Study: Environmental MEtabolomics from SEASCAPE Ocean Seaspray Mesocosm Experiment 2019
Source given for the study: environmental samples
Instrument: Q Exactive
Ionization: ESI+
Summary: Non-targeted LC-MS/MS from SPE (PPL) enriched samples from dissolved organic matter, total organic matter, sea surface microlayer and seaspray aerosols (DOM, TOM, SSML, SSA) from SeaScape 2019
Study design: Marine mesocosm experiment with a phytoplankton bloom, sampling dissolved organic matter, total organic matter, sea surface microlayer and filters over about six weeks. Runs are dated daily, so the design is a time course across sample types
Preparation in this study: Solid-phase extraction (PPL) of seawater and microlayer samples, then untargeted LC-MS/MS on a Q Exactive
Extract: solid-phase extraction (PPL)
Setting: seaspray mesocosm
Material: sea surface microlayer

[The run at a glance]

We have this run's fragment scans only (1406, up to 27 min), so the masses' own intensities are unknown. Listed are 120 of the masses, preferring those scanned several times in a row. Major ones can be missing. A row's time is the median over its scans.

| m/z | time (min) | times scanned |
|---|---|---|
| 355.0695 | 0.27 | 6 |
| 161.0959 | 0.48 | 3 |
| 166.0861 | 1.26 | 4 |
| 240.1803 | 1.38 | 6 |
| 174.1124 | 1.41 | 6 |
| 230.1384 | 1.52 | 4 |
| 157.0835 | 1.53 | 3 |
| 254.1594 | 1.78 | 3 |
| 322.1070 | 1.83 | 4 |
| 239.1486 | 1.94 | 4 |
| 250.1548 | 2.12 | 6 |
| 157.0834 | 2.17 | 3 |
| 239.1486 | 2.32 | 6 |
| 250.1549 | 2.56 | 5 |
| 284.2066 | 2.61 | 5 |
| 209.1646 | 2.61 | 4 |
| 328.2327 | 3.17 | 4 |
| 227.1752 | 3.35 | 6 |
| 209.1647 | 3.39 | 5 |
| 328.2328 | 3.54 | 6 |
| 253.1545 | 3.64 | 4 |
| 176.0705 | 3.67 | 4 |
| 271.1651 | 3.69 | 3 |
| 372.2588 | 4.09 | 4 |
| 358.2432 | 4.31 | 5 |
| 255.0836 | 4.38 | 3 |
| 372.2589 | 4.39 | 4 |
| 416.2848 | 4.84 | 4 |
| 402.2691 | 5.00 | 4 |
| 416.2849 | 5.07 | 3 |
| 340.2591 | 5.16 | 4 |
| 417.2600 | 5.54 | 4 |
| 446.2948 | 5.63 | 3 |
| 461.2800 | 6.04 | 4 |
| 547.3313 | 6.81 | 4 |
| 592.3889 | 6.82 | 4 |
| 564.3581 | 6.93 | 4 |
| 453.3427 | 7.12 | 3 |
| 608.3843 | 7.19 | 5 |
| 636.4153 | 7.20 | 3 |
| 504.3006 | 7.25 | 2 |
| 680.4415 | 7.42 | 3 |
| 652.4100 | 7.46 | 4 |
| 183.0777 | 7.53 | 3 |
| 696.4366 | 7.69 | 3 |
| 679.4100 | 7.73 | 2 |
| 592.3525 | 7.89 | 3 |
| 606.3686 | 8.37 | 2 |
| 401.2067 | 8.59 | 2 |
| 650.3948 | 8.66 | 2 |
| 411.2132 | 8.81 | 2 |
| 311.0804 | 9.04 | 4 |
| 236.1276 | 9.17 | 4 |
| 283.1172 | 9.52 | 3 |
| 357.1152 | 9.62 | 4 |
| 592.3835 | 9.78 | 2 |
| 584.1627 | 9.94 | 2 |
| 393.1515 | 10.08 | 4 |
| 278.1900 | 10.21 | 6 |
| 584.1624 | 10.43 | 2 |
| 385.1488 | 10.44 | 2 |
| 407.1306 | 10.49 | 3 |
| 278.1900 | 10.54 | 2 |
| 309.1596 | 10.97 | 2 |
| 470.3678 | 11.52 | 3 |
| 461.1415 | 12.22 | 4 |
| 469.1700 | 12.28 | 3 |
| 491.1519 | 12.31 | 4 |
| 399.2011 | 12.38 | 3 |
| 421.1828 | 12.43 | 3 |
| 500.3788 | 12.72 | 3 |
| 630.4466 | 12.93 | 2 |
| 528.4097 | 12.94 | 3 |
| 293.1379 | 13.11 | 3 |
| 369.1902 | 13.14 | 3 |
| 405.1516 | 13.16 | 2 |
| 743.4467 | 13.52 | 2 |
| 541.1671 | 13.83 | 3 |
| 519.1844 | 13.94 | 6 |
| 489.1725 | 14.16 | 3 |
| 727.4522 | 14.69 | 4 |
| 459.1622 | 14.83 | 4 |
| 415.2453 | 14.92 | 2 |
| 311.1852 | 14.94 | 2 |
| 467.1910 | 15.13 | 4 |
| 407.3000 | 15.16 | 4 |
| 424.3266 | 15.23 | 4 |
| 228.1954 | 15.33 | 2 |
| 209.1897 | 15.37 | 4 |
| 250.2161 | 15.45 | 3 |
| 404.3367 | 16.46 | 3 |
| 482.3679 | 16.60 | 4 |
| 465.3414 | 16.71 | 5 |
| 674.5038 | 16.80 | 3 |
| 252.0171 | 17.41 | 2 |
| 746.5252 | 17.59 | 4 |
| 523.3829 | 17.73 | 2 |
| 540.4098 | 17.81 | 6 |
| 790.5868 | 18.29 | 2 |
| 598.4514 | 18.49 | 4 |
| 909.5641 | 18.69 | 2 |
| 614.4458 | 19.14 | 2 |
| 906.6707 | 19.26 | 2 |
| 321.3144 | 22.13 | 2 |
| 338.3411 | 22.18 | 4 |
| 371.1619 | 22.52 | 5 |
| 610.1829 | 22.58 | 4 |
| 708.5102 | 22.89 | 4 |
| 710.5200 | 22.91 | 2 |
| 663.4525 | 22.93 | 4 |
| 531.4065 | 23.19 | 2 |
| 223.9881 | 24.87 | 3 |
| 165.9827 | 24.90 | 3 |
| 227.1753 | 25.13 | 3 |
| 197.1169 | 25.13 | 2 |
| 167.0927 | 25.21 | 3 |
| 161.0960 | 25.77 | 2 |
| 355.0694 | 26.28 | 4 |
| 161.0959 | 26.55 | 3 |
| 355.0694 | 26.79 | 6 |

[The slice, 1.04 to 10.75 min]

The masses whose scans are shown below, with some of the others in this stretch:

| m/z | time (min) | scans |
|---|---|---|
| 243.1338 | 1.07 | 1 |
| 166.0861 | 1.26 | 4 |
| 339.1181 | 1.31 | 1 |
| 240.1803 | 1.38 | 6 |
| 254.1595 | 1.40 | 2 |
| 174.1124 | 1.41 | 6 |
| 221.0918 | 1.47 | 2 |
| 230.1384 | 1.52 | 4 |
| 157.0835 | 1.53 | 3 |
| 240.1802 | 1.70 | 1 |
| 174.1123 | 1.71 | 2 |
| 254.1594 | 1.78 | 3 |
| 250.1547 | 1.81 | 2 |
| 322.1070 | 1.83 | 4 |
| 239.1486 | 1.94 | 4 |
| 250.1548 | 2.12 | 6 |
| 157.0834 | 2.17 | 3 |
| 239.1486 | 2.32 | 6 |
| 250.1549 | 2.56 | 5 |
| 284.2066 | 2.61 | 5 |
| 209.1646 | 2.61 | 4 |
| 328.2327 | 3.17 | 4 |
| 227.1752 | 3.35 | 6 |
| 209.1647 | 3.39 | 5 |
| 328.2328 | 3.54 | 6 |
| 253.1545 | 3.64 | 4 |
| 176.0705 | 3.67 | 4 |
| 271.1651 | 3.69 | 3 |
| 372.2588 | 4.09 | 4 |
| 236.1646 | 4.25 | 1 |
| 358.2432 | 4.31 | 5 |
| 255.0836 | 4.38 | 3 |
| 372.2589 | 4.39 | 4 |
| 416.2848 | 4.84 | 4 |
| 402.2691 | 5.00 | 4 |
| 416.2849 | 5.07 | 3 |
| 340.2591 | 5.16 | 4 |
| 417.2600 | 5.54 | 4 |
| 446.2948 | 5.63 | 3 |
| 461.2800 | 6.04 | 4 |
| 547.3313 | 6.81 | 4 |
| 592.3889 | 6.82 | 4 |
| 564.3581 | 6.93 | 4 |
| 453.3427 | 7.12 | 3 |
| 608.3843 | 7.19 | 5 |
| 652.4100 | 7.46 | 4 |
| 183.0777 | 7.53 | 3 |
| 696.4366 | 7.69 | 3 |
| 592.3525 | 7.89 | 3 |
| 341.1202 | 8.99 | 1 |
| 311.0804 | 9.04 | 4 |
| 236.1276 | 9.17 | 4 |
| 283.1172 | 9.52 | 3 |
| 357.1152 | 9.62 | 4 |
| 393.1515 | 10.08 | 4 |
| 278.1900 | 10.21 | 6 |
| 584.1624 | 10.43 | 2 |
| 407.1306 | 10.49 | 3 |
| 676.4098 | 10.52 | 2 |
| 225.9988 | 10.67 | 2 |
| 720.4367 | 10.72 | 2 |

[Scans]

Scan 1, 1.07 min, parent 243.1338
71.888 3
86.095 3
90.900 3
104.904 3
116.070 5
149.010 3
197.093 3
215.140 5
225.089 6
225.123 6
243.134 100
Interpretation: Ion formula probably C11H19N2O4+. Another ion of the same compound would help confirm this.

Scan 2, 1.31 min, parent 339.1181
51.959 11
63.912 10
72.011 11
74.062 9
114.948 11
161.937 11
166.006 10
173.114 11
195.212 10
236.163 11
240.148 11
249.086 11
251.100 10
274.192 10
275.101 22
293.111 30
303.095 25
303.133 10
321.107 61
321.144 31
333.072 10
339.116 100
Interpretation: Composition C15H19N2O7+; not identified further. This scan alone may not settle the call.

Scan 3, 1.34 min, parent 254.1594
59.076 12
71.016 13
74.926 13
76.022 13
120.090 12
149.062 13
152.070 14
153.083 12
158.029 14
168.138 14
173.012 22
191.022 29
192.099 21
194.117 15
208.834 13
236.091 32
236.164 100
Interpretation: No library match. No formula scored well.

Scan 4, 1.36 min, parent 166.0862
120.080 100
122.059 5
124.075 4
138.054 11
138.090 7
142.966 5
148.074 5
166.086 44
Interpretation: Likely Phenylalanine, NC(Cc1ccccc1)C(=O)O (C9H11NO2, [M+H]+).
Fragment ions:
- 120.080 C8H10N+ phenylalanine immonium
- 122.059 C7H8NO+ (loss of C2H4O)
- 124.075 C7H10NO+ (loss of C2H2O)
- 138.054 C7H8NO2+ (loss of C2H4)
- 138.090 C8H12NO+ (loss of CO)
- 148.074 C9H10NO+ (loss of H2O)
- 166.086 C9H12NO2+ (precursor)
Chance of each structure for C9H11NO2 [M+H]+:
- Phenylalanine, NC(Cc1ccccc1)C(=O)O, p=0.74
- none of these, p=0.26

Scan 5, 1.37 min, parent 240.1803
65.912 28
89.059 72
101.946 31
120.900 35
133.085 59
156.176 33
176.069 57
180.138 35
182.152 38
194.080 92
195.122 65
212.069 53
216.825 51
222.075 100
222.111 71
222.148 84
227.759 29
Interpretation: Ion formula probably C10H26NO5+. This scan alone may not settle the call.

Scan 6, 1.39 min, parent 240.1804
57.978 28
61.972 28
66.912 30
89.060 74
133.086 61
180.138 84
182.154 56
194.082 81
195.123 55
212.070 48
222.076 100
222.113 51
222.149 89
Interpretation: Ion formula probably C10H26NO5+. This scan alone may not settle the call.

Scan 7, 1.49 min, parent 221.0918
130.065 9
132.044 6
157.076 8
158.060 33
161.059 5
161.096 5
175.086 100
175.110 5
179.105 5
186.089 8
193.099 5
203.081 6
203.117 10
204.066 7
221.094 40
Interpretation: [M+H]+ of C11H12N2O3; best candidate, uncertain: Oxindolylalanine, NC(CC1C(=O)Nc2ccccc21)C(=O)O.
Fragment ions:
- 130.065 C9H8N+ (loss of C2H5NO3)
- 132.044 C8H6NO+ (loss of C3H7NO2)
- 157.076 C10H9N2+ (loss of CH2O2 + H2O)
- 158.060 C10H8NO+ (loss of CH5NO2)
- 161.059 C10H9O2+ (loss of CH4N2O)
- 175.086 C10H11N2O+ (loss of CH2O2)
- 203.081 C11H11N2O2+ (loss of H2O)
- 204.066 C11H10NO3+ (loss of NH3)
- 221.094 C11H13N2O3+ (precursor)
Chance of each structure for C11H12N2O3 [M+H]+:
- Oxindolylalanine, NC(CC1C(=O)Nc2ccccc21)C(=O)O, p=0.61
- O=C(O)C1CC2c3ccccc3NOC2N1, p=0.04
- 2-(3-amino-2-oxo-3,4-dihydro-1H-quinolin-4-yl)acetic acid, NC1C(=O)Nc2ccccc2C1CC(=O)O, p=0.04
- O=C(O)C1CC2(O)c3ccccc3NC2N1, p=0.03
- none of these, p=0.28

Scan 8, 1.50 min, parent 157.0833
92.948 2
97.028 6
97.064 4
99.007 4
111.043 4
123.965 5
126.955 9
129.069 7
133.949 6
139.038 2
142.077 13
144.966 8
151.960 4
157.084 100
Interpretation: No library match. No formula scored well. By mass alone: 111.043 C6H7O2+, 97.028 C5H5O2+.

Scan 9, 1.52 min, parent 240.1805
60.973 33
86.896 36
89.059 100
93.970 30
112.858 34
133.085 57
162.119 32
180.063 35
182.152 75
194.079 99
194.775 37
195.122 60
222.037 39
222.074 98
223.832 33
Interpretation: Composition C10H26NO5+; not identified further. This scan alone may not settle the call.

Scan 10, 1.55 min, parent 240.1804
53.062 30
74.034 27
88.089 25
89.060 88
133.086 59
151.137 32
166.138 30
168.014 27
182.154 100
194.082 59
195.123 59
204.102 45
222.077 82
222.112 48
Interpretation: Composition C10H26NO5+; not identified further. This scan alone may not settle the call.

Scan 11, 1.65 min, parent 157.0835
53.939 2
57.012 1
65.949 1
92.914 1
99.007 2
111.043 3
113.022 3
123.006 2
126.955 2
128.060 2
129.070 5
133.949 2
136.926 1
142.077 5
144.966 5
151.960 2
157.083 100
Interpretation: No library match. No formula scored well. By mass alone: 99.007 C4H3O3+.

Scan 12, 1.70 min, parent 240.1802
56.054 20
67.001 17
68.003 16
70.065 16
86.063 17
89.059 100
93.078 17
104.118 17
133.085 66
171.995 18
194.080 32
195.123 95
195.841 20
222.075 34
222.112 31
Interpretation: Composition C10H26NO5+; not identified further. This scan alone may not settle the call.

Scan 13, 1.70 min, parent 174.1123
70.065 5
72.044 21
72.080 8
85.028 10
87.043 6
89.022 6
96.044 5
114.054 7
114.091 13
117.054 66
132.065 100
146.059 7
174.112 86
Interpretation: Ion C8H16NO3+, likely [M+H]+ of C8H15NO3; structure open.
Fragment ions:
- 70.065 C4H8N+ (loss of C4H8O3)
- 72.044 C3H6NO+ (loss of C5H10O2)
- 72.080 C4H10N+ (loss of C4H6O3)
- 85.028 C4H5O2+ (loss of C4H11NO)
- 87.043 C4H7O2+ (loss of C4H9NO)
- 89.022 C3H5O3+ (loss of C5H11N)
- 96.044 C5H6NO+
- 114.054 C5H8NO2+ (loss of C3H8O)
- 114.091 C6H12NO+ (loss of C2H4O2)
- 117.054 C5H9O3+ (loss of C3H7N)
- 132.065 C5H10NO3+ (loss of C3H6)
- 174.112 C8H16NO3+ (precursor)
Chance of each structure for C8H15NO3 [M+H]+:
- methyl 2-propan-2-yl-1,2-oxazolidine-5-carboxylate, COC(=O)C1CCN(C(C)C)O1, p=0.17
- none of these, p=0.83

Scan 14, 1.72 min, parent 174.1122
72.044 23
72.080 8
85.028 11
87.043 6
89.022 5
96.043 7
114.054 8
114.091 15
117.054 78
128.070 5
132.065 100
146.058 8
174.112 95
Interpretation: Ion C8H16NO3+, likely [M+H]+ of C8H15NO3; structure open.
Fragment ions:
- 72.044 C3H6NO+ (loss of C5H10O2)
- 72.080 C4H10N+ (loss of C4H6O3)
- 85.028 C4H5O2+ (loss of C4H11NO)
- 87.043 C4H7O2+ (loss of C4H9NO)
- 89.022 C3H5O3+ (loss of C5H11N)
- 96.043 C5H6NO+
- 114.054 C5H8NO2+ (loss of C3H8O)
- 114.091 C6H12NO+ (loss of C2H4O2)
- 117.054 C5H9O3+ (loss of C3H7N)
- 128.070 C6H10NO2+ (loss of C2H6O)
- 132.065 C5H10NO3+ (loss of C3H6)
- 174.112 C8H16NO3+ (precursor)
Chance of each structure for C8H15NO3 [M+H]+:
- methyl 2-propan-2-yl-1,2-oxazolidine-5-carboxylate, COC(=O)C1CCN(C(C)C)O1, p=0.17
- none of these, p=0.83

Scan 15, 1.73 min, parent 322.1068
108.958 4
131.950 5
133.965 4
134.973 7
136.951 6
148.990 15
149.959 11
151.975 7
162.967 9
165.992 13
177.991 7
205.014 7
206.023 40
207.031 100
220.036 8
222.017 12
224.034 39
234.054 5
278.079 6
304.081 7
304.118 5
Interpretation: Likely iron adduct ion: FeC12H26O6+.

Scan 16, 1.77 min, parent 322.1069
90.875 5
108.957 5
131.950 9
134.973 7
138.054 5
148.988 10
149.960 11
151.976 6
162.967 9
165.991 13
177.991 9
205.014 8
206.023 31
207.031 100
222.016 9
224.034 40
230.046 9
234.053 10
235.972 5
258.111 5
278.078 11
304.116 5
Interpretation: Likely iron adduct ion: FeC12H26O6+.

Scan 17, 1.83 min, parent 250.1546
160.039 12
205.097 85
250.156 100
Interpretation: Ion formula probably C13H20N3O2+.
Fragment ions:
- 205.097 C11H13N2O2+ (loss of C2H7N)
- 250.156 C13H20N3O2+ (precursor)

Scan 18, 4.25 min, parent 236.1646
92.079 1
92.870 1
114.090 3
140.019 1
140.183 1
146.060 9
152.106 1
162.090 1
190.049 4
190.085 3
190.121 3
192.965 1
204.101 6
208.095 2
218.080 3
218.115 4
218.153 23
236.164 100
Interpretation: Composition C14H22NO2+; not identified further. This scan alone may not settle the call.

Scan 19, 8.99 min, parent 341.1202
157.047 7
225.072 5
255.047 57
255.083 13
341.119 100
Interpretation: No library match. Tentative formulas, best first: C14H22NaO8+ 0.19.

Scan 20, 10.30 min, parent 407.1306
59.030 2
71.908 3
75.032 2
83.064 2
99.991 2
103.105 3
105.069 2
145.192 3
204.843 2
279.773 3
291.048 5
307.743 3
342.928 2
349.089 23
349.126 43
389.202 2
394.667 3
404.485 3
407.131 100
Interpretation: Ion formula probably C18H24NaO9+. This scan alone may not settle the call.
Fragment ions:
- 105.069 C8H9+
- 349.089 C15H18NaO8+ (loss of C3H6O)
- 349.126 C18H21O7+
- 407.131 C18H24NaO9+ (precursor)

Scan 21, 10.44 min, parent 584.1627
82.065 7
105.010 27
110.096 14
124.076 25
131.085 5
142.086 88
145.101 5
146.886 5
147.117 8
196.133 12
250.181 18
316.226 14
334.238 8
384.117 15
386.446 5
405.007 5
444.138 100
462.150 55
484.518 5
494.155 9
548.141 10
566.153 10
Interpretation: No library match. Tentative formulas, best first: C20H37NNaO13P2+ 0.16. Neutral losses: 2 H2O to 548.141. By mass alone: 147.117 C11H15+, 142.086 C7H12NO2+, 124.076 C7H10NO+, 110.096 C7H12N+, 82.065 C5H8N+.

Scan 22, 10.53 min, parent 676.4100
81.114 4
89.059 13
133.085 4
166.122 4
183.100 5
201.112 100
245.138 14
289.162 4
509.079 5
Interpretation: Ion C30H62NO15+, likely [M+NH4]+ of C30H58O15; structure open. This scan alone may not settle the call.
Fragment ions:
- 89.059 C4H9O2+
- 133.085 C6H13O3+
- 166.122 C10H16NO+
- 183.100 C10H15O3+
- 201.112 C10H17O4+
- 245.138 C12H21O5+

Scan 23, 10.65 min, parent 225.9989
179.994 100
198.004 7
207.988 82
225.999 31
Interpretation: Likely 2-(1,3-benzothiazol-2-ylsulfanyl)acetic acid, O=C(O)CSc1nc2ccccc2s1 (C9H7NO2S2, [M+H]+). Class: Benzothiazoles.
Fragment ions:
- 179.994 C8H6NS2+ (loss of CH2O2)
- 198.004 C8H8NOS2+ (loss of CO)
- 207.988 C9H6NOS2+ (loss of H2O)
- 225.999 C9H8NO2S2+ (precursor)
Chance of each structure for C9H7NO2S2 [M+H]+:
- 2-(1,3-benzothiazol-2-ylsulfanyl)acetic acid, O=C(O)CSc1nc2ccccc2s1, p=0.79
- none of these, p=0.21

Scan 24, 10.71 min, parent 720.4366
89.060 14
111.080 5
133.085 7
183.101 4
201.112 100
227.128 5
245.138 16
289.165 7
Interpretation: Ion C32H66NO16+, likely [M+NH4]+ of C32H62O16; structure open.
Fragment ions:
- 89.060 C4H9O2+
- 111.080 C7H11O+
- 133.085 C6H13O3+
- 183.101 C10H15O3+
- 201.112 C10H17O4+
- 227.128 C12H19O4+
- 245.138 C12H21O5+
Chance of each structure for C32H62O16 [M+NH4]+:
- O=C(CCCCCCC(=O)OCCOCCOCCOCCOCCOCCO)OCCOCCOCCOCCOCCOCCO (in silico), p=0.08
- O=C(O)CCCCCCC(=O)OCCOCCOCCOCCOCCOCCOCCOCCOCCOCCOCCOCCO (in silico), p=0.08
- none of these, p=0.84

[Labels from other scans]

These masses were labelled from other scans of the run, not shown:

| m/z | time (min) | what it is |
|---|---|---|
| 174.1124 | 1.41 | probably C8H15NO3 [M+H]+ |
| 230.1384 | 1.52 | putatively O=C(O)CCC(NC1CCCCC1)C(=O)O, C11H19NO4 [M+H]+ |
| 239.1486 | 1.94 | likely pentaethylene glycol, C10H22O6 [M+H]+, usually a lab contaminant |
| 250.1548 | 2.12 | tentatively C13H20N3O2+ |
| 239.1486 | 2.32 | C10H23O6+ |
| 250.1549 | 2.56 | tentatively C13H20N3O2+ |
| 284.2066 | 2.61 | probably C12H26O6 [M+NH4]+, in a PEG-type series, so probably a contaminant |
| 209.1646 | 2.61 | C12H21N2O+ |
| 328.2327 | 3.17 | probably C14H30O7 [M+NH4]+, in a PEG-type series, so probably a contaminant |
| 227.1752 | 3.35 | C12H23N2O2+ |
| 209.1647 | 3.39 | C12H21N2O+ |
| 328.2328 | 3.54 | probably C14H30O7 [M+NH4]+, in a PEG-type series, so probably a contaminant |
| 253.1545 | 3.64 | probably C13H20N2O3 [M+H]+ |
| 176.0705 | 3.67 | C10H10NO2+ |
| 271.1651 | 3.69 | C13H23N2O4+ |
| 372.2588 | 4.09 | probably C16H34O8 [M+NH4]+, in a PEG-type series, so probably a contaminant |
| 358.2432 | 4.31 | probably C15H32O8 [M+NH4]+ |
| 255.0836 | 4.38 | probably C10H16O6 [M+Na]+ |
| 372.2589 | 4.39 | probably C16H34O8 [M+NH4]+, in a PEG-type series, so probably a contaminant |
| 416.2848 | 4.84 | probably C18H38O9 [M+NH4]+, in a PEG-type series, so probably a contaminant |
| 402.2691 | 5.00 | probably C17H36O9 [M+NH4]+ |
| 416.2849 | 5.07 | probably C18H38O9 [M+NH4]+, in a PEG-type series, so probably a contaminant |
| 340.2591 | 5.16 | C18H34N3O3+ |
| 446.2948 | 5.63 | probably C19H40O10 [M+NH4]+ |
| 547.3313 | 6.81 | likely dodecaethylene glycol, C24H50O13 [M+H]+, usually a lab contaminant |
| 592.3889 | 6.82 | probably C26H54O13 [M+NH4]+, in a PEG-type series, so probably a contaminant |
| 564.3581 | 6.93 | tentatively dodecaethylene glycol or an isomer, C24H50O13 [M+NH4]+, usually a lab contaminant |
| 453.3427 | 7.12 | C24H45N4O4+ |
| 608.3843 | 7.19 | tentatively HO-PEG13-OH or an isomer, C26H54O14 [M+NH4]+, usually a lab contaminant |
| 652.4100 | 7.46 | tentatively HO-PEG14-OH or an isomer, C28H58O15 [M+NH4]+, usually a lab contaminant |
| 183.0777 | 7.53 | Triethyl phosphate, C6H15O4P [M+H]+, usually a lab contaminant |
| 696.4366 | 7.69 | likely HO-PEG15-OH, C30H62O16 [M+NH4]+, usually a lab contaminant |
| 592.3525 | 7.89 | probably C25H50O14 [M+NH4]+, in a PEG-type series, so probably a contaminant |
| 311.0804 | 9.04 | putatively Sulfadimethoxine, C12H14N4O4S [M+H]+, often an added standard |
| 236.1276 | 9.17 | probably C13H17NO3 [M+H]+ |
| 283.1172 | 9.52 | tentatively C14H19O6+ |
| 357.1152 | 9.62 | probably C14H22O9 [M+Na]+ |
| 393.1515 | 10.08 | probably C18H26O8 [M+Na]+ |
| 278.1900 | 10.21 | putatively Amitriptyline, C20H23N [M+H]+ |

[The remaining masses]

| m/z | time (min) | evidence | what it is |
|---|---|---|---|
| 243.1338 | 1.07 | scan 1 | tentatively C11H19N2O4+ |
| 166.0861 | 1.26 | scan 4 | likely Phenylalanine, C9H11NO2 [M+H]+ |
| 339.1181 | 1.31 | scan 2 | probably C15H19N2O7+ |
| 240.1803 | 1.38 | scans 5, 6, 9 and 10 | tentatively C10H26NO5+ |
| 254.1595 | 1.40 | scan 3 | unknown |
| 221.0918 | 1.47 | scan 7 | tentatively Oxindolylalanine, C11H12N2O3 [M+H]+ |
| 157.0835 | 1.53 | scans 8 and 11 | unknown |
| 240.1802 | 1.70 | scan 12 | probably C10H26NO5+, in a PEG-type series, so probably a contaminant |
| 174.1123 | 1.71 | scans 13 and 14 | probably C8H15NO3 [M+H]+ |
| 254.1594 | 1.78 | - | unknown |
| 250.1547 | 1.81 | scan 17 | tentatively C13H20N3O2+ |
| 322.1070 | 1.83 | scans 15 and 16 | probably an iron adduct ion |
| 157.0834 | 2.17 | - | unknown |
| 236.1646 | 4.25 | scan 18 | probably C14H22NO2+ |
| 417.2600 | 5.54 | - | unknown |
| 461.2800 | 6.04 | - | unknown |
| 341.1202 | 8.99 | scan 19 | unknown |
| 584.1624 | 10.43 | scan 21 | unknown |
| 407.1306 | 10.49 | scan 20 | tentatively C18H24NaO9+ |
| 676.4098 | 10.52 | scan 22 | probably C30H58O15 [M+NH4]+ |
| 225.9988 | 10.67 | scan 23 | likely 2-(1,3-benzothiazol-2-ylsulfanyl)acetic acid, C9H7NO2S2 [M+H]+, usually a lab contaminant |
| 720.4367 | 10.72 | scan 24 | probably C32H62O16 [M+NH4]+ |